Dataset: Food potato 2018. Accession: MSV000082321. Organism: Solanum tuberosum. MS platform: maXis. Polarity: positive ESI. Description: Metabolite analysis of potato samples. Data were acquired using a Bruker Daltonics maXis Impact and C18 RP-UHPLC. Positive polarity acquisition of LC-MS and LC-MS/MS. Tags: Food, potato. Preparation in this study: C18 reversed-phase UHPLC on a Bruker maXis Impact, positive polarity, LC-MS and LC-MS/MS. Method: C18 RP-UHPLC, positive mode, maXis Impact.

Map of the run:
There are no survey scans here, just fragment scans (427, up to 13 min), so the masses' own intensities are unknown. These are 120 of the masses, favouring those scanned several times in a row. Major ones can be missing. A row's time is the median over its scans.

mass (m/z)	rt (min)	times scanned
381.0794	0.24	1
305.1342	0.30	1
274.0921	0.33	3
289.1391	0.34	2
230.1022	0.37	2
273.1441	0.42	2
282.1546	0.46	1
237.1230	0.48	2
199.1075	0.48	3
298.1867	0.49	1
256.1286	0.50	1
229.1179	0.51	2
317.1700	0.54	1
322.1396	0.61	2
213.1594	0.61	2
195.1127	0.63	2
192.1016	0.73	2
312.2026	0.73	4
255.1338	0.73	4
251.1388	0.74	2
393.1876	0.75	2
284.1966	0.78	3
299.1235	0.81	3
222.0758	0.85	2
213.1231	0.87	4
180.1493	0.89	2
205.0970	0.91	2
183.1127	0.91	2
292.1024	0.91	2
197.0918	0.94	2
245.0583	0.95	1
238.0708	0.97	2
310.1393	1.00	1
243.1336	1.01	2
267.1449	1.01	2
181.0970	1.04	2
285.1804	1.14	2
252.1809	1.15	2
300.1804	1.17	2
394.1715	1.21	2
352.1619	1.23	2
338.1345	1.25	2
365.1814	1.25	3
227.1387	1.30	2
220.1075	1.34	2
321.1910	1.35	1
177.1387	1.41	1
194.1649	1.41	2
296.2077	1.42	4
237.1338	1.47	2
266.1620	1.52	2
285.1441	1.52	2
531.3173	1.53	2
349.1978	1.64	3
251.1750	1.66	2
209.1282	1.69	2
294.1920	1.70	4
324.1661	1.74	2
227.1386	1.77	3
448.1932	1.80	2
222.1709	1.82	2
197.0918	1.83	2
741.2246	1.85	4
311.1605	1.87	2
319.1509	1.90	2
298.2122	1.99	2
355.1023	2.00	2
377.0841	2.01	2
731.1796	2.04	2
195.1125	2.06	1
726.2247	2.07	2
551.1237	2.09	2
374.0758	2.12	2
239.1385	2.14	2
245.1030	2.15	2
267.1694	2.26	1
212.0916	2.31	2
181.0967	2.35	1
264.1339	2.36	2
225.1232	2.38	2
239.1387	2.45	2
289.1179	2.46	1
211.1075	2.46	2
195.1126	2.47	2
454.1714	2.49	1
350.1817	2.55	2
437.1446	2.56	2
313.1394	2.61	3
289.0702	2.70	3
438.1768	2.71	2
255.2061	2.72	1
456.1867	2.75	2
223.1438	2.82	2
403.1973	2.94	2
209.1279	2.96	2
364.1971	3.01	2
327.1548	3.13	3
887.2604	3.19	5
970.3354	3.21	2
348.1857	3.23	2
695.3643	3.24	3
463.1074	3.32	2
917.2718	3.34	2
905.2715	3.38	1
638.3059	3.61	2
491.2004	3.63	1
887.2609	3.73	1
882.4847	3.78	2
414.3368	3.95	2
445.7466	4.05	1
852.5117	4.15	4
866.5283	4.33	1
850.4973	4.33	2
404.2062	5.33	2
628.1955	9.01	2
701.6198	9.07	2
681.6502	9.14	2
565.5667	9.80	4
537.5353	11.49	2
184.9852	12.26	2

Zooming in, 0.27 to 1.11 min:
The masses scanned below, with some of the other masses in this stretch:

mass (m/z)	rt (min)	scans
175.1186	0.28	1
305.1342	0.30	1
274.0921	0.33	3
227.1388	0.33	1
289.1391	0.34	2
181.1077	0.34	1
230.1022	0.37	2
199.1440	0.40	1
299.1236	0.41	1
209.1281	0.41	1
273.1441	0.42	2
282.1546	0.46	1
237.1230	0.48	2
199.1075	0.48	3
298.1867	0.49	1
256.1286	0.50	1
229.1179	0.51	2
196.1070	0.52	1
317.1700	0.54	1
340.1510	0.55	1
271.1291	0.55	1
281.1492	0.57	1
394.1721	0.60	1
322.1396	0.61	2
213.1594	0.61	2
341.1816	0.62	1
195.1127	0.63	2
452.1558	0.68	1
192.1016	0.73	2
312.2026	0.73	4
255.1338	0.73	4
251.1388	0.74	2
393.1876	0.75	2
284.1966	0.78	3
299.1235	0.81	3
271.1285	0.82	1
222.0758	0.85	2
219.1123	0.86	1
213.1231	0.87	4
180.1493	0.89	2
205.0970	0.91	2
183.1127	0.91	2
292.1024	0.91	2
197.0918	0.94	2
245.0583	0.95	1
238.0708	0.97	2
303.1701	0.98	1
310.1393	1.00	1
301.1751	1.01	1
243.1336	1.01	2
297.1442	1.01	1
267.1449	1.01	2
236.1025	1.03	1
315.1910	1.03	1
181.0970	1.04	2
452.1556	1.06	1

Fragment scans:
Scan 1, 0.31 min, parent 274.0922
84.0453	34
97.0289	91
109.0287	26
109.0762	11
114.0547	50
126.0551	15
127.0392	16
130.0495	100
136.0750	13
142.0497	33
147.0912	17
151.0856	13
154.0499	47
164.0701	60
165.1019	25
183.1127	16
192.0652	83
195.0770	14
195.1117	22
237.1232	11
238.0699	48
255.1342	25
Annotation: Likely formula C11H15NO7 ([M+H]+, ion C11H16NO7+).
Chance of each structure for C11H17NO8 [M+H-H2O]+: O=C(O)C1CCC(=O)N1CC1(O)OCC(O)C(O)C1O, p=0.08 | N-Fructosyl pyroglutamate, O=C(O)C1CCC(=O)N1CC1(O)OC(CO)C(O)C1O, p=0.07 | other, p=0.85
Peak formulas, by exact mass: 84.0453 C4H6NO+ | 97.0289 C5H5O2+ | 109.0287 C6H5O2+ | 114.0547 C5H8NO2+ | 126.0551 C6H8NO2+ | 127.0392 C6H7O3+ | 130.0495 C5H8NO3+ | 136.0750 C8H10NO+ | 142.0497 C6H8NO3+ | 154.0499 C7H8NO3+ | 164.0701 C9H10NO2+ | 192.0652 C10H10NO3+ | 238.0699 C11H12NO5+ (2 H2O lost)

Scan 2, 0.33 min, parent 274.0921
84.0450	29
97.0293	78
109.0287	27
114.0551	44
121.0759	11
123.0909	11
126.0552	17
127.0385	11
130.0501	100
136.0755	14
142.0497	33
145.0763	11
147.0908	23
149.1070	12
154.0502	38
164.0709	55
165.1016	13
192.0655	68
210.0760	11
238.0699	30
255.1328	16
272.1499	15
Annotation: Likely formula C11H15NO7 ([M+H]+, ion C11H16NO7+).
Chance of each structure for C11H17NO8 [M+H-H2O]+: O=C(O)C1CCC(=O)N1CC1(O)OCC(O)C(O)C1O, p=0.08 | N-Fructosyl pyroglutamate, O=C(O)C1CCC(=O)N1CC1(O)OC(CO)C(O)C1O, p=0.07 | other, p=0.85
Peak formulas, by exact mass: 84.0450 C4H6NO+ | 97.0293 C5H5O2+ | 109.0287 C6H5O2+ | 114.0551 C5H8NO2+ | 126.0552 C6H8NO2+ | 127.0385 C6H7O3+ | 130.0501 C5H8NO3+ | 136.0755 C8H10NO+ | 142.0497 C6H8NO3+ | 154.0502 C7H8NO3+ | 164.0709 C9H10NO2+ | 192.0655 C10H10NO3+ | 210.0760 C10H12NO4+ (CH2O2 + H2O lost) | 238.0699 C11H12NO5+ (2 H2O lost)

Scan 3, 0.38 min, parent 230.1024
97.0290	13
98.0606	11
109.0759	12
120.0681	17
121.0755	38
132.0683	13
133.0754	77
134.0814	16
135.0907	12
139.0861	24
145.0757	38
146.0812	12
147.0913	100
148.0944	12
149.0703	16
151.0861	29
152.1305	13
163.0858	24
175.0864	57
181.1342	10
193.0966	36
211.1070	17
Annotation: Tentative composition C10H16NO5+. The call may need more than this one scan. Much of the strong signal is not assigned to this ion.

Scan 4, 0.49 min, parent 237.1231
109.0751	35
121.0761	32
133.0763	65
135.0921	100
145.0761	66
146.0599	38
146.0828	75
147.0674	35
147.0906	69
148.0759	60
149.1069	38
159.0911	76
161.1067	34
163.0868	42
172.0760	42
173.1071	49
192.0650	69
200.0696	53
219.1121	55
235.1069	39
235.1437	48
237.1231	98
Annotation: Likely formula C12H16N2O3 ([M+H]+, ion C12H17N2O3+).
Peak formulas, by exact mass: 109.0751 C6H9N2+ | 121.0761 C7H9N2+ | 133.0763 C8H9N2+ | 145.0761 C9H9N2+ (C3H8O3 lost) | 146.0599 C9H8NO+ (C3H9NO2 lost) | 148.0759 C9H10NO+ (C3H7NO2 lost) | 149.1069 C9H13N2+ (C3H4O3 lost) | 159.0911 C10H11N2+ (C2H6O3 lost) | 161.1067 C10H13N2+ (C2H4O3 lost) | 163.0868 C9H11N2O+ (C3H6O2 lost) | 172.0760 C11H10NO+ | 173.1071 C11H13N2+ (CH2O2 + H2O lost) | 192.0650 C10H10NO3+ (C2H7N lost) | 219.1121 C12H15N2O2+ (H2O lost) | 237.1231 C12H17N2O3+ (precursor)

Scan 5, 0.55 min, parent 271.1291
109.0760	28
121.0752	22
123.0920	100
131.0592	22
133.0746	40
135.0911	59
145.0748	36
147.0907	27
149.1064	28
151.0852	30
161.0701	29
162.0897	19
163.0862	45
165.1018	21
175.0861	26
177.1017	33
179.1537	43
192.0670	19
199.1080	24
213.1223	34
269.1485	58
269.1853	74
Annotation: Tentative composition C12H19N2O5+. This scan alone may not settle the call.
Peak formulas, by exact mass: 109.0760 C6H9N2+ | 121.0752 C7H9N2+ | 123.0920 C7H11N2+ | 131.0592 C8H7N2+ | 133.0746 C8H9N2+ | 145.0748 C9H9N2+ | 149.1064 C9H13N2+ | 151.0852 C8H11N2O+ | 161.0701 C9H9N2O+ | 162.0897 C10H12NO+ | 163.0862 C9H11N2O+ | 165.1018 C9H13N2O+ | 175.0861 C10H11N2O+ | 177.1017 C10H13N2O+ (C2H6O4 lost) | 192.0670 C10H10NO3+ | 199.1080 C9H15N2O3+ (C3H4O2 lost) | 213.1223 C10H17N2O3+ (C2H2O2 lost)

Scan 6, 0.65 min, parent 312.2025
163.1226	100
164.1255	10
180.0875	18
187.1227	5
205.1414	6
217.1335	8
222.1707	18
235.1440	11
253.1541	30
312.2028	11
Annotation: Unassigned.

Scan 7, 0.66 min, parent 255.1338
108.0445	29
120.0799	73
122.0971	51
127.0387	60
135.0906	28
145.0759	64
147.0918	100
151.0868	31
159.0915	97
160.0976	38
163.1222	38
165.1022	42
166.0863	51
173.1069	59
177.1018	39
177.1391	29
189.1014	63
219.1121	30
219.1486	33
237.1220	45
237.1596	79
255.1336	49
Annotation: Likely formula C12H18N2O4 ([M+H]+, ion C12H19N2O4+). This scan alone may not settle the call.
Peak formulas, by exact mass: 108.0445 C6H6NO+ | 120.0799 C8H10N+ | 122.0971 C8H12N+ | 127.0387 C6H7O3+ | 145.0759 C9H9N2+ | 151.0868 C8H11N2O+ | 159.0915 C10H11N2+ | 163.1222 C10H15N2+ (C2H4O4 lost) | 165.1022 C9H13N2O+ (C3H6O3 lost) | 166.0863 C9H12NO2+ (C3H7NO2 lost) | 173.1069 C11H13N2+ | 177.1018 C10H13N2O+ (C2H6O3 lost) | 177.1391 C11H17N2+ (CH2O4 lost) | 189.1014 C11H13N2O+ | 219.1121 C12H15N2O2+ (2 H2O lost) | 237.1220 C12H17N2O3+ (H2O lost) | 255.1336 C12H19N2O4+ (precursor)

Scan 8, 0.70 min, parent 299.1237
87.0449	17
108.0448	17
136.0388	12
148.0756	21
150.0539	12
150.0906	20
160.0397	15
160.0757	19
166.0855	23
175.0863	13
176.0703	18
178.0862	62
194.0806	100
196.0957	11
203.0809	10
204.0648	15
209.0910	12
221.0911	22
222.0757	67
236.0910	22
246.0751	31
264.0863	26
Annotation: Tentative composition C13H19N2O6+.
Peak formulas, by exact mass: 87.0449 C4H7O2+ | 108.0448 C6H6NO+ | 136.0388 C7H6NO2+ | 148.0756 C9H10NO+ | 150.0539 C8H8NO2+ | 150.0906 C9H12NO+ | 160.0397 C9H6NO2+ | 160.0757 C10H10NO+ | 166.0855 C9H12NO2+ | 175.0863 C10H11N2O+ | 176.0703 C10H10NO2+ | 178.0862 C10H12NO2+ | 194.0806 C10H12NO3+ | 196.0957 C10H14NO3+ | 203.0809 C11H11N2O2+ | 204.0648 C11H10NO3+ | 209.0910 C10H13N2O3+ (C3H6O3 lost) | 221.0911 C11H13N2O3+ (C2H6O3 lost) | 222.0757 C11H12NO4+ (C2H7NO2 lost) | 236.0910 C12H14NO4+ (CH5NO2 lost) | 246.0751 C13H12NO4+ (2 H2O + NH3 lost) | 264.0863 C13H14NO5+ (H2O + NH3 lost)

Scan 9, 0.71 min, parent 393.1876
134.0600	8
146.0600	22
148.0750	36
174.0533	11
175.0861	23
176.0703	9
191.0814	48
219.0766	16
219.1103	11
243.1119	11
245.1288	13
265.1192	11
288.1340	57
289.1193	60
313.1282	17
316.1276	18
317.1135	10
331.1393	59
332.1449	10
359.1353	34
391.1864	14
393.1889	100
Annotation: Unassigned.

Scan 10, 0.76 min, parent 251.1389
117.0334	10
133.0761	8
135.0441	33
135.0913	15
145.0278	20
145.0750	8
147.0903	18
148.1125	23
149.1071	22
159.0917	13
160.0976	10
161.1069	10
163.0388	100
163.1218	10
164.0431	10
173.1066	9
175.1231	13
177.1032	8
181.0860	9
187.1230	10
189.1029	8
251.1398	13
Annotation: [M+H]+ of C13H18N2O3; probably Caffeoyl putrescin, NCCCCNC(=O)C=Cc1ccc(O)c(O)c1 or a near isomer.
Chance of each structure for C13H18N2O3 [M+H]+: Caffeoyl putrescin, NCCCCNC(=O)C=Cc1ccc(O)c(O)c1, p=0.14 | other, p=0.86
Peak formulas, by exact mass: 117.0334 C8H5O+ | 133.0761 C8H9N2+ | 135.0441 C8H7O2+ | 145.0750 C9H9N2+ | 148.1125 C10H14N+ | 149.1071 C9H13N2+ | 159.0917 C10H11N2+ (C3H8O3 lost) | 160.0976 C7H14NO3+ (C6H5N lost) | 161.1069 C10H13N2+ (C3H6O3 lost) | 163.0388 C9H7O3+ (C4H12N2 lost) | 163.1218 C10H15N2+ (C3H4O3 lost) | 173.1066 C11H13N2+ (C2H6O3 lost) | 175.1231 C11H15N2+ (C2H4O3 lost) | 177.1032 C10H13N2O+ (C3H6O2 lost) | 181.0860 C10H13O3+ (C3H6N2 lost) | 187.1230 C12H15N2+ (CH2O2 + H2O lost) | 189.1029 C11H13N2O+ (C2H6O2 lost) | 251.1398 C13H19N2O3+ (precursor)

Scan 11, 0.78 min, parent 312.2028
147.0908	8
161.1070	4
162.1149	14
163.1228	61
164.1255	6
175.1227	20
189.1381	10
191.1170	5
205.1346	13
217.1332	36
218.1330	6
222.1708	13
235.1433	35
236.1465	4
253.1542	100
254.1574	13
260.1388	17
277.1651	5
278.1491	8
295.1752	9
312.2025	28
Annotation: Tentative composition C14H26N5O3+.
Peak formulas, by exact mass: 161.1070 C10H13N2+ | 163.1228 C10H15N2+ | 175.1227 C11H15N2+ | 189.1381 C12H17N2+ | 191.1170 C11H15N2O+ | 205.1346 C12H17N2O+ | 217.1332 C13H17N2O+ | 222.1708 C11H20N5+ (C3H6O3 lost) | 235.1433 C13H19N2O2+ (CH7N3O lost) | 253.1542 C13H21N2O3+ (CH5N3 lost) | 277.1651 C14H21N4O2+ (H2O + NH3 lost) | 295.1752 C14H23N4O3+ (NH3 lost) | 312.2025 C14H26N5O3+ (precursor)

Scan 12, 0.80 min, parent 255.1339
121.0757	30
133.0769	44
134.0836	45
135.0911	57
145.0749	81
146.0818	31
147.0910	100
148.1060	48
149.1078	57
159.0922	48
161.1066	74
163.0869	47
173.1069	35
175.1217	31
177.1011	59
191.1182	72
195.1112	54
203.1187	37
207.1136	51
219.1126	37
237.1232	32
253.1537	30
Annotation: Likely formula C12H18N2O4 ([M+H]+, ion C12H19N2O4+).
Peak formulas, by exact mass: 121.0757 C7H9N2+ | 133.0769 C8H9N2+ | 145.0749 C9H9N2+ | 146.0818 C6H12NO3+ | 149.1078 C9H13N2+ | 159.0922 C10H11N2+ | 161.1066 C10H13N2+ (C2H6O4 lost) | 163.0869 C9H11N2O+ (C3H8O3 lost) | 173.1069 C11H13N2+ | 175.1217 C11H15N2+ (CH4O4 lost) | 177.1011 C10H13N2O+ (C2H6O3 lost) | 191.1182 C11H15N2O+ (CH2O2 + H2O lost) | 195.1112 C10H15N2O2+ (C2H4O2 lost) | 207.1136 C11H15N2O2+ (CH4O2 lost) | 219.1126 C12H15N2O2+ (2 H2O lost) | 237.1232 C12H17N2O3+ (H2O lost)

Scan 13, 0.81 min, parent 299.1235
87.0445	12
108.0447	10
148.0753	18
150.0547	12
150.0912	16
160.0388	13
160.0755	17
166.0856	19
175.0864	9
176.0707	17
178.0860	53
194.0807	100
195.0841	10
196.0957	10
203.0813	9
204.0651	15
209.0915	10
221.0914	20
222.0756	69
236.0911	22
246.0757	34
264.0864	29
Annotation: Tentative composition C13H19N2O6+.
Peak formulas, by exact mass: 87.0445 C4H7O2+ | 108.0447 C6H6NO+ | 148.0753 C9H10NO+ | 150.0547 C8H8NO2+ | 150.0912 C9H12NO+ | 160.0388 C9H6NO2+ | 160.0755 C10H10NO+ | 166.0856 C9H12NO2+ | 175.0864 C10H11N2O+ | 176.0707 C10H10NO2+ | 178.0860 C10H12NO2+ | 194.0807 C10H12NO3+ | 196.0957 C10H14NO3+ | 203.0813 C11H11N2O2+ | 204.0651 C11H10NO3+ | 209.0915 C10H13N2O3+ (C3H6O3 lost) | 221.0914 C11H13N2O3+ (C2H6O3 lost) | 222.0756 C11H12NO4+ (C2H7NO2 lost) | 236.0911 C12H14NO4+ (CH5NO2 lost) | 246.0757 C13H12NO4+ (2 H2O + NH3 lost) | 264.0864 C13H14NO5+ (H2O + NH3 lost)

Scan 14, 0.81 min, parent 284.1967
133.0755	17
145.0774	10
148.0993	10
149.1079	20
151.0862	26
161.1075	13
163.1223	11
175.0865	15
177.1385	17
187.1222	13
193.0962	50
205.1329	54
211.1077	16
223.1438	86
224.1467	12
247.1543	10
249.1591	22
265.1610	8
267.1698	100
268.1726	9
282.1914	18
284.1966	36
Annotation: Tentative composition C14H26N3O3+.
Peak formulas, by exact mass: 133.0755 C8H9N2+ | 149.1079 C9H13N2+ | 151.0862 C8H11N2O+ | 163.1223 C10H15N2+ | 177.1385 C11H17N2+ | 187.1222 C12H15N2+ | 205.1329 C12H17N2O+ | 211.1077 C10H15N2O3+ (C4H11N lost) | 223.1438 C12H19N2O2+ (C2H7NO lost) | 249.1591 C14H21N2O2+ (H2O + NH3 lost) | 267.1698 C14H23N2O3+ (NH3 lost)

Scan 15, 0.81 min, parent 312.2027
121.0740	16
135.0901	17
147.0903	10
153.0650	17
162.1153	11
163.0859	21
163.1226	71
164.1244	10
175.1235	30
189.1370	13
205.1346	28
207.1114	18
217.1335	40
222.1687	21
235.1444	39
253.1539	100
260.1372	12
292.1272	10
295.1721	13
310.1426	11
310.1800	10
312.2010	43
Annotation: No confident match or formula.

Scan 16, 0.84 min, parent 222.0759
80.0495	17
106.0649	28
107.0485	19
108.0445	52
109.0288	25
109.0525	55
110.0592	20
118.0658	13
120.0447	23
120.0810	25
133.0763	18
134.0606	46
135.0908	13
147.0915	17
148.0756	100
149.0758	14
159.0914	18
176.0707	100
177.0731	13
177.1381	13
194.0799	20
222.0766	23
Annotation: Composition C11H12NO4+; not identified further.
Peak formulas, by exact mass: 80.0495 C5H6N+ | 106.0649 C7H8N+ | 107.0485 C7H7O+ | 108.0445 C6H6NO+ | 109.0288 C6H5O2+ | 110.0592 C6H8NO+ | 118.0658 C8H8N+ | 120.0447 C7H6NO+ | 120.0810 C8H10N+ | 134.0606 C8H8NO+ (C3H4O3 lost) | 148.0756 C9H10NO+ (C2H2O3 lost) | 176.0707 C10H10NO2+ (CH2O2 lost) | 194.0799 C10H12NO3+ (CO lost) | 222.0766 C11H12NO4+ (precursor)

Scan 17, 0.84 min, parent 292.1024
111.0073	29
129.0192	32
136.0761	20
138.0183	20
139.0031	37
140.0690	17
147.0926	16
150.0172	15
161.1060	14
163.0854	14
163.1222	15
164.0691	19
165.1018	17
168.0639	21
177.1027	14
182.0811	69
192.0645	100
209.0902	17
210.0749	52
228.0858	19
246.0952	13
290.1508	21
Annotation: Likely formula C11H17NO8 ([M+H]+, ion C11H18NO8+).
Peak formulas, by exact mass: 111.0073 C5H3O3+ | 129.0192 C5H5O4+ | 136.0761 C8H10NO+ | 138.0183 C6H4NO3+ | 140.0690 C7H10NO2+ | 150.0172 C7H4NO3+ | 164.0691 C9H10NO2+ | 168.0639 C8H10NO3+ | 182.0811 C9H12NO3+ | 192.0645 C10H10NO3+ | 210.0749 C10H12NO4+ | 228.0858 C10H14NO5+ (CH2O2 + H2O lost) | 246.0952 C10H16NO6+ (CH2O2 lost)

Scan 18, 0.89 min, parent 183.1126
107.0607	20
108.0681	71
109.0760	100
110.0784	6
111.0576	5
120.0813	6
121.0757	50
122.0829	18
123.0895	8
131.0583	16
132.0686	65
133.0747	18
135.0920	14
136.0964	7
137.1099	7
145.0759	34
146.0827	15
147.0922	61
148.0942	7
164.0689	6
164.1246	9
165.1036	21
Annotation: Likely formula C9H14N2O2 ([M+H]+, ion C9H15N2O2+). Class: Diazines.
Peak formulas, by exact mass: 107.0607 C6H7N2+ (C3H8O2 lost) | 109.0760 C6H9N2+ (C3H6O2 lost) | 120.0813 C8H10N+ (CH5NO2 lost) | 121.0757 C7H9N2+ (C2H6O2 lost)

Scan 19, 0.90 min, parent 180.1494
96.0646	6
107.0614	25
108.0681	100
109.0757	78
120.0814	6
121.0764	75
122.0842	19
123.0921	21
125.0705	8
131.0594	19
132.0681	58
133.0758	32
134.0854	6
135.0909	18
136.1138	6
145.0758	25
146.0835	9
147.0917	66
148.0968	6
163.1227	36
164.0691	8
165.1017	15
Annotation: Likely formula C10H17N3 ([M+H]+, ion C10H18N3+).
Peak formulas, by exact mass: 107.0614 C6H7N2+ (C4H11N lost) | 109.0757 C6H9N2+ (C4H9N lost) | 120.0814 C8H10N+ (C2H8N2 lost) | 121.0764 C7H9N2+ (C3H9N lost) | 123.0921 C7H11N2+ (C3H7N lost) | 163.1227 C10H15N2+ (NH3 lost)

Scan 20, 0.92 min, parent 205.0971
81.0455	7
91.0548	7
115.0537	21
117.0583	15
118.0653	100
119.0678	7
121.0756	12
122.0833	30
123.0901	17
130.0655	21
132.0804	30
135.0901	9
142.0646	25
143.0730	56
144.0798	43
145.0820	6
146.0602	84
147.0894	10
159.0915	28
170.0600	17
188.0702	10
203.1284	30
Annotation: Tentative: Tryptophan (C11H12N2O2, [M+H]+), NC(Cc1c[nH]c2ccccc12)C(=O)O, or a close isomer.
Peak formulas, by exact mass: 91.0548 C7H7+ | 115.0537 C9H7+ (C2H6N2O2 lost) | 118.0653 C8H8N+ (C3H5NO2 lost) | 130.0655 C9H8N+ (C2H5NO2 lost) | 132.0804 C9H10N+ (C2H3NO2 lost) | 142.0646 C10H8N+ (CH5NO2 lost) | 144.0798 C10H10N+ (CH3NO2 lost) | 146.0602 C9H8NO+ (C2H5NO lost) | 159.0915 C10H11N2+ (CH2O2 lost) | 170.0600 C11H8NO+ (H2O + NH3 lost) | 188.0702 C11H10NO2+ (NH3 lost)

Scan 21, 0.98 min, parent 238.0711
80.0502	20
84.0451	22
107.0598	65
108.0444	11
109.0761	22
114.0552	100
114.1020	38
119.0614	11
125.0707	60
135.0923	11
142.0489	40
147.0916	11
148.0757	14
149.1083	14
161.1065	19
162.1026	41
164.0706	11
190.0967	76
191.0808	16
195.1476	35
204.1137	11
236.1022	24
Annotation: Composition C11H12NO5+; not identified further. This scan alone may not settle the call. Much of the strong signal is not assigned to this ion.

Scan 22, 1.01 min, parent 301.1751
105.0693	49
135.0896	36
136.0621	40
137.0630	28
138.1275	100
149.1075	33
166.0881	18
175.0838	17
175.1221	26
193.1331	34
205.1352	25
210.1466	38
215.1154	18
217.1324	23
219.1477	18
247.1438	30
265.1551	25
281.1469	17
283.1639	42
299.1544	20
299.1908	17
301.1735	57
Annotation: Losses from the precursor: H2O to 283.1639, 2 H2O to 265.1551, 3 H2O to 247.1438. Ranked ion formulas (unconfirmed): C14H25N2O5+ 0.87. The first would be C14H24N2O5 as [M+H]+. If C14H25N2O5+: assigned product ions: 283.1639 C14H23N2O4+, 265.1551 C14H21N2O3+, 247.1438 C14H19N2O2+, 219.1477 C13H19N2O+, 217.1324 C13H17N2O+, 210.1466 C12H20NO2+, 205.1352 C12H17N2O+, 193.1331 C11H17N2O+, 175.1221 C11H15N2+, 149.1075 C9H13N2+, 138.1275 C9H16N+, 105.0693 C8H9+.

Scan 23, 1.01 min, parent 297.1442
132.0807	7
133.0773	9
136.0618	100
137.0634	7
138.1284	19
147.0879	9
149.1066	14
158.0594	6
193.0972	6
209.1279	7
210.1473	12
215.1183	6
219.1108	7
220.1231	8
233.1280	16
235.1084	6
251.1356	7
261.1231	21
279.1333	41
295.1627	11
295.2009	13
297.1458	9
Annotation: Ion C14H21N2O5+; neutral C14H20N2O5, RDBE 6; structure open.
Peak formulas, by exact mass: 132.0807 C9H10N+ | 133.0773 C8H9N2+ | 138.1284 C9H16N+ | 149.1066 C9H13N2+ | 158.0594 C10H8NO+ | 193.0972 C10H13N2O2+ | 209.1279 C11H17N2O2+ (C3H4O3 lost) | 210.1473 C12H20NO2+ (C2HNO3 lost) | 215.1183 C13H15N2O+ | 219.1108 C12H15N2O2+ (C2H6O3 lost) | 233.1280 C13H17N2O2+ (CH2O2 + H2O lost) | 235.1084 C12H15N2O3+ (C2H6O2 lost) | 261.1231 C14H17N2O3+ (2 H2O lost) | 279.1333 C14H19N2O4+ (H2O lost) | 297.1458 C14H21N2O5+ (precursor)

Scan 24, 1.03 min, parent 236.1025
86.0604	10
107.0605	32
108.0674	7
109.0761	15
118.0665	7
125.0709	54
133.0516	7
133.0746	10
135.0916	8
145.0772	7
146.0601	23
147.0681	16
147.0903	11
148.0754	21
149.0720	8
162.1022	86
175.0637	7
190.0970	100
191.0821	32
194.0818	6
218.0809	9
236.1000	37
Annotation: Tentative composition C11H14N3O3+.
Peak formulas, by exact mass: 86.0604 C4H8NO+ | 107.0605 C6H7N2+ | 109.0761 C6H9N2+ | 125.0709 C6H9N2O+ | 133.0746 C8H9N2+ | 145.0772 C9H9N2+ (C2H5NO3 lost) | 146.0601 C9H8NO+ (C2H6N2O2 lost) | 148.0754 C9H10NO+ (C2H4N2O2 lost) | 149.0720 C8H9N2O+ (C3H5NO2 lost) | 162.1022 C9H12N3+ (C2H2O3 lost) | 190.0970 C10H12N3O+ (CH2O2 lost) | 191.0821 C10H11N2O2+ (CH3NO lost) | 194.0818 C10H12NO3+ (CH2N2 lost) | 236.1000 C11H14N3O3+ (precursor)

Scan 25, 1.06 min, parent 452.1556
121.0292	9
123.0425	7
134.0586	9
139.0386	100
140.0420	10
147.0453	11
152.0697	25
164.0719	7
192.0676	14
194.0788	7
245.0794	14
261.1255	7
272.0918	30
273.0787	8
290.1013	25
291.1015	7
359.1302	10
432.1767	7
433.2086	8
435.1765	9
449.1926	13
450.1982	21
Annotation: Composition C21H26NO10+; not identified further.
Peak formulas, by exact mass: 121.0292 C7H5O2+ | 123.0425 C7H7O2+ | 134.0586 C8H8NO+ | 139.0386 C7H7O3+ | 147.0453 C9H7O2+ | 152.0697 C8H10NO2+ | 245.0794 C14H13O4+ | 261.1255 C19H17O+ | 272.0918 C15H14NO4+ | 290.1013 C15H16NO5+ | 291.1015 C19H15O3+ | 359.1302 C16H23O9+ (C5H3NO lost)

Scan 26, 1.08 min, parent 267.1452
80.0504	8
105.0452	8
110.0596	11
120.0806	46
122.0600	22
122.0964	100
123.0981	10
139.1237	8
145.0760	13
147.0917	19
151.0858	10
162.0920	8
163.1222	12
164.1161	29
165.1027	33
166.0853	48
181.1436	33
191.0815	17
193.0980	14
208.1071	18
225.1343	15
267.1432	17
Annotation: Likely formula C12H18N4O3 ([M+H]+, ion C12H19N4O3+).
Peak formulas, by exact mass: 80.0504 C5H6N+ | 105.0452 C6H5N2+ | 110.0596 C6H8NO+ | 120.0806 C8H10N+ | 122.0600 C7H8NO+ | 122.0964 C8H12N+ | 139.1237 C8H15N2+ | 145.0760 C9H9N2+ | 151.0858 C8H11N2O+ | 162.0920 C10H12NO+ | 163.1222 C10H15N2+ | 165.1027 C9H13N2O+ | 166.0853 C9H12NO2+ | 181.1436 C9H17N4+ (C3H2O3 lost) | 191.0815 C10H11N2O2+ (C2H8N2O lost) | 193.0980 C10H13N2O2+ (C2H6N2O lost) | 208.1071 C10H14N3O2+ (C2H5NO lost) | 225.1343 C10H17N4O2+ (C2H2O lost) | 267.1432 C12H19N4O3+ (precursor)

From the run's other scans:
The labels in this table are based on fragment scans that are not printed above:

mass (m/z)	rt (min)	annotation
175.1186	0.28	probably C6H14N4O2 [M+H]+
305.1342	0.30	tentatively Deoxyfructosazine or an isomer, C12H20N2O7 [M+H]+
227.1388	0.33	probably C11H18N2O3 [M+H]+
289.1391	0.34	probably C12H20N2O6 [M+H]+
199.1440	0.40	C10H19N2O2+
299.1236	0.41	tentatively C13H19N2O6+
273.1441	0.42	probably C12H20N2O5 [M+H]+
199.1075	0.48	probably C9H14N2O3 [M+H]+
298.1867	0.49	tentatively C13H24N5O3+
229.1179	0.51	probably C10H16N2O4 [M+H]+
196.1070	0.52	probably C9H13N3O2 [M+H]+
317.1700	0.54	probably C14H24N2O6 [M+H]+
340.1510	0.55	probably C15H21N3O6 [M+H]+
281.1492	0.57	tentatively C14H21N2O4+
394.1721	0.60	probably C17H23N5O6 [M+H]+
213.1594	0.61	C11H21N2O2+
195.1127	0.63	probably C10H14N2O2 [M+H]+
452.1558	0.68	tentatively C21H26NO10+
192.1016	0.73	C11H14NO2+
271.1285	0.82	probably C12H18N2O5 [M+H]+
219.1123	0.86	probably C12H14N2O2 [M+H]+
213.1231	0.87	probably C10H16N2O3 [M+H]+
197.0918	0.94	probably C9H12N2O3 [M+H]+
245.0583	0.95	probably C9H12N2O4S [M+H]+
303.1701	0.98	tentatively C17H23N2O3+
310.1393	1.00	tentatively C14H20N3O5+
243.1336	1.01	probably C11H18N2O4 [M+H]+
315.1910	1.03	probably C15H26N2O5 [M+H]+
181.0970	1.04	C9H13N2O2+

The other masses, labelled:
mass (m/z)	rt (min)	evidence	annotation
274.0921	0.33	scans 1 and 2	probably C11H15NO7 [M+H]+
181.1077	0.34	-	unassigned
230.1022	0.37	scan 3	tentatively C10H16NO5+ (the spectrum may be mixed)
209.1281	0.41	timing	probably [M+H-H2O]+ of the molecule that gives 227.1388 (C11H18N2O3)
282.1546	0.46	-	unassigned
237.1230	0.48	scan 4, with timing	probably [M+H-2H2O]+ of the molecule that gives 273.1441 (C12H20N2O5)
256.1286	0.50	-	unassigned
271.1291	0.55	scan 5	tentatively C12H19N2O5+
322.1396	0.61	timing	probably [M+H-H2O]+ of the molecule that gives 340.1510 (C15H21N3O6)
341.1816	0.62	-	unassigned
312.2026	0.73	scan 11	tentatively C14H26N5O3+
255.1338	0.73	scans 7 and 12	probably C12H18N2O4 [M+H]+
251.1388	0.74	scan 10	likely Caffeoyl putrescin or an isomer, C13H18N2O3 [M+H]+
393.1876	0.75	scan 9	unassigned
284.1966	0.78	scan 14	tentatively C14H26N3O3+
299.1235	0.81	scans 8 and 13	tentatively C13H19N2O6+
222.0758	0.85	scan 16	C11H12NO4+
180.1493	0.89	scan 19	probably C10H17N3 [M+H]+
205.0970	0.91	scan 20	tentatively Tryptophan or an isomer, C11H12N2O2 [M+H]+
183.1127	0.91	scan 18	probably C9H14N2O2 [M+H]+
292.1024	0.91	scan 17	probably C11H17NO8 [M+H]+
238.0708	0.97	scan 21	probably C11H12NO5+ (the spectrum may be mixed)
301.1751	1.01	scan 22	unassigned
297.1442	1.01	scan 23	C14H21N2O5+
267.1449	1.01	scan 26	probably C12H18N4O3 [M+H]+
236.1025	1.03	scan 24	tentatively C11H14N3O3+
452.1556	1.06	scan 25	C21H26NO10+

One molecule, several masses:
- At 0.33 min, 2 masses probably come from one molecule, C11H18N2O3: 227.1388 [M+H]+ and 209.1281 [M+H-H2O]+.
- At 0.42 min, 2 masses probably come from one molecule, C12H20N2O5: 273.1441 [M+H]+ and 237.1230 [M+H-2H2O]+.
- At 0.55 min, 2 masses probably come from one molecule, C15H21N3O6: 340.1510 [M+H]+ and 322.1396 [M+H-H2O]+.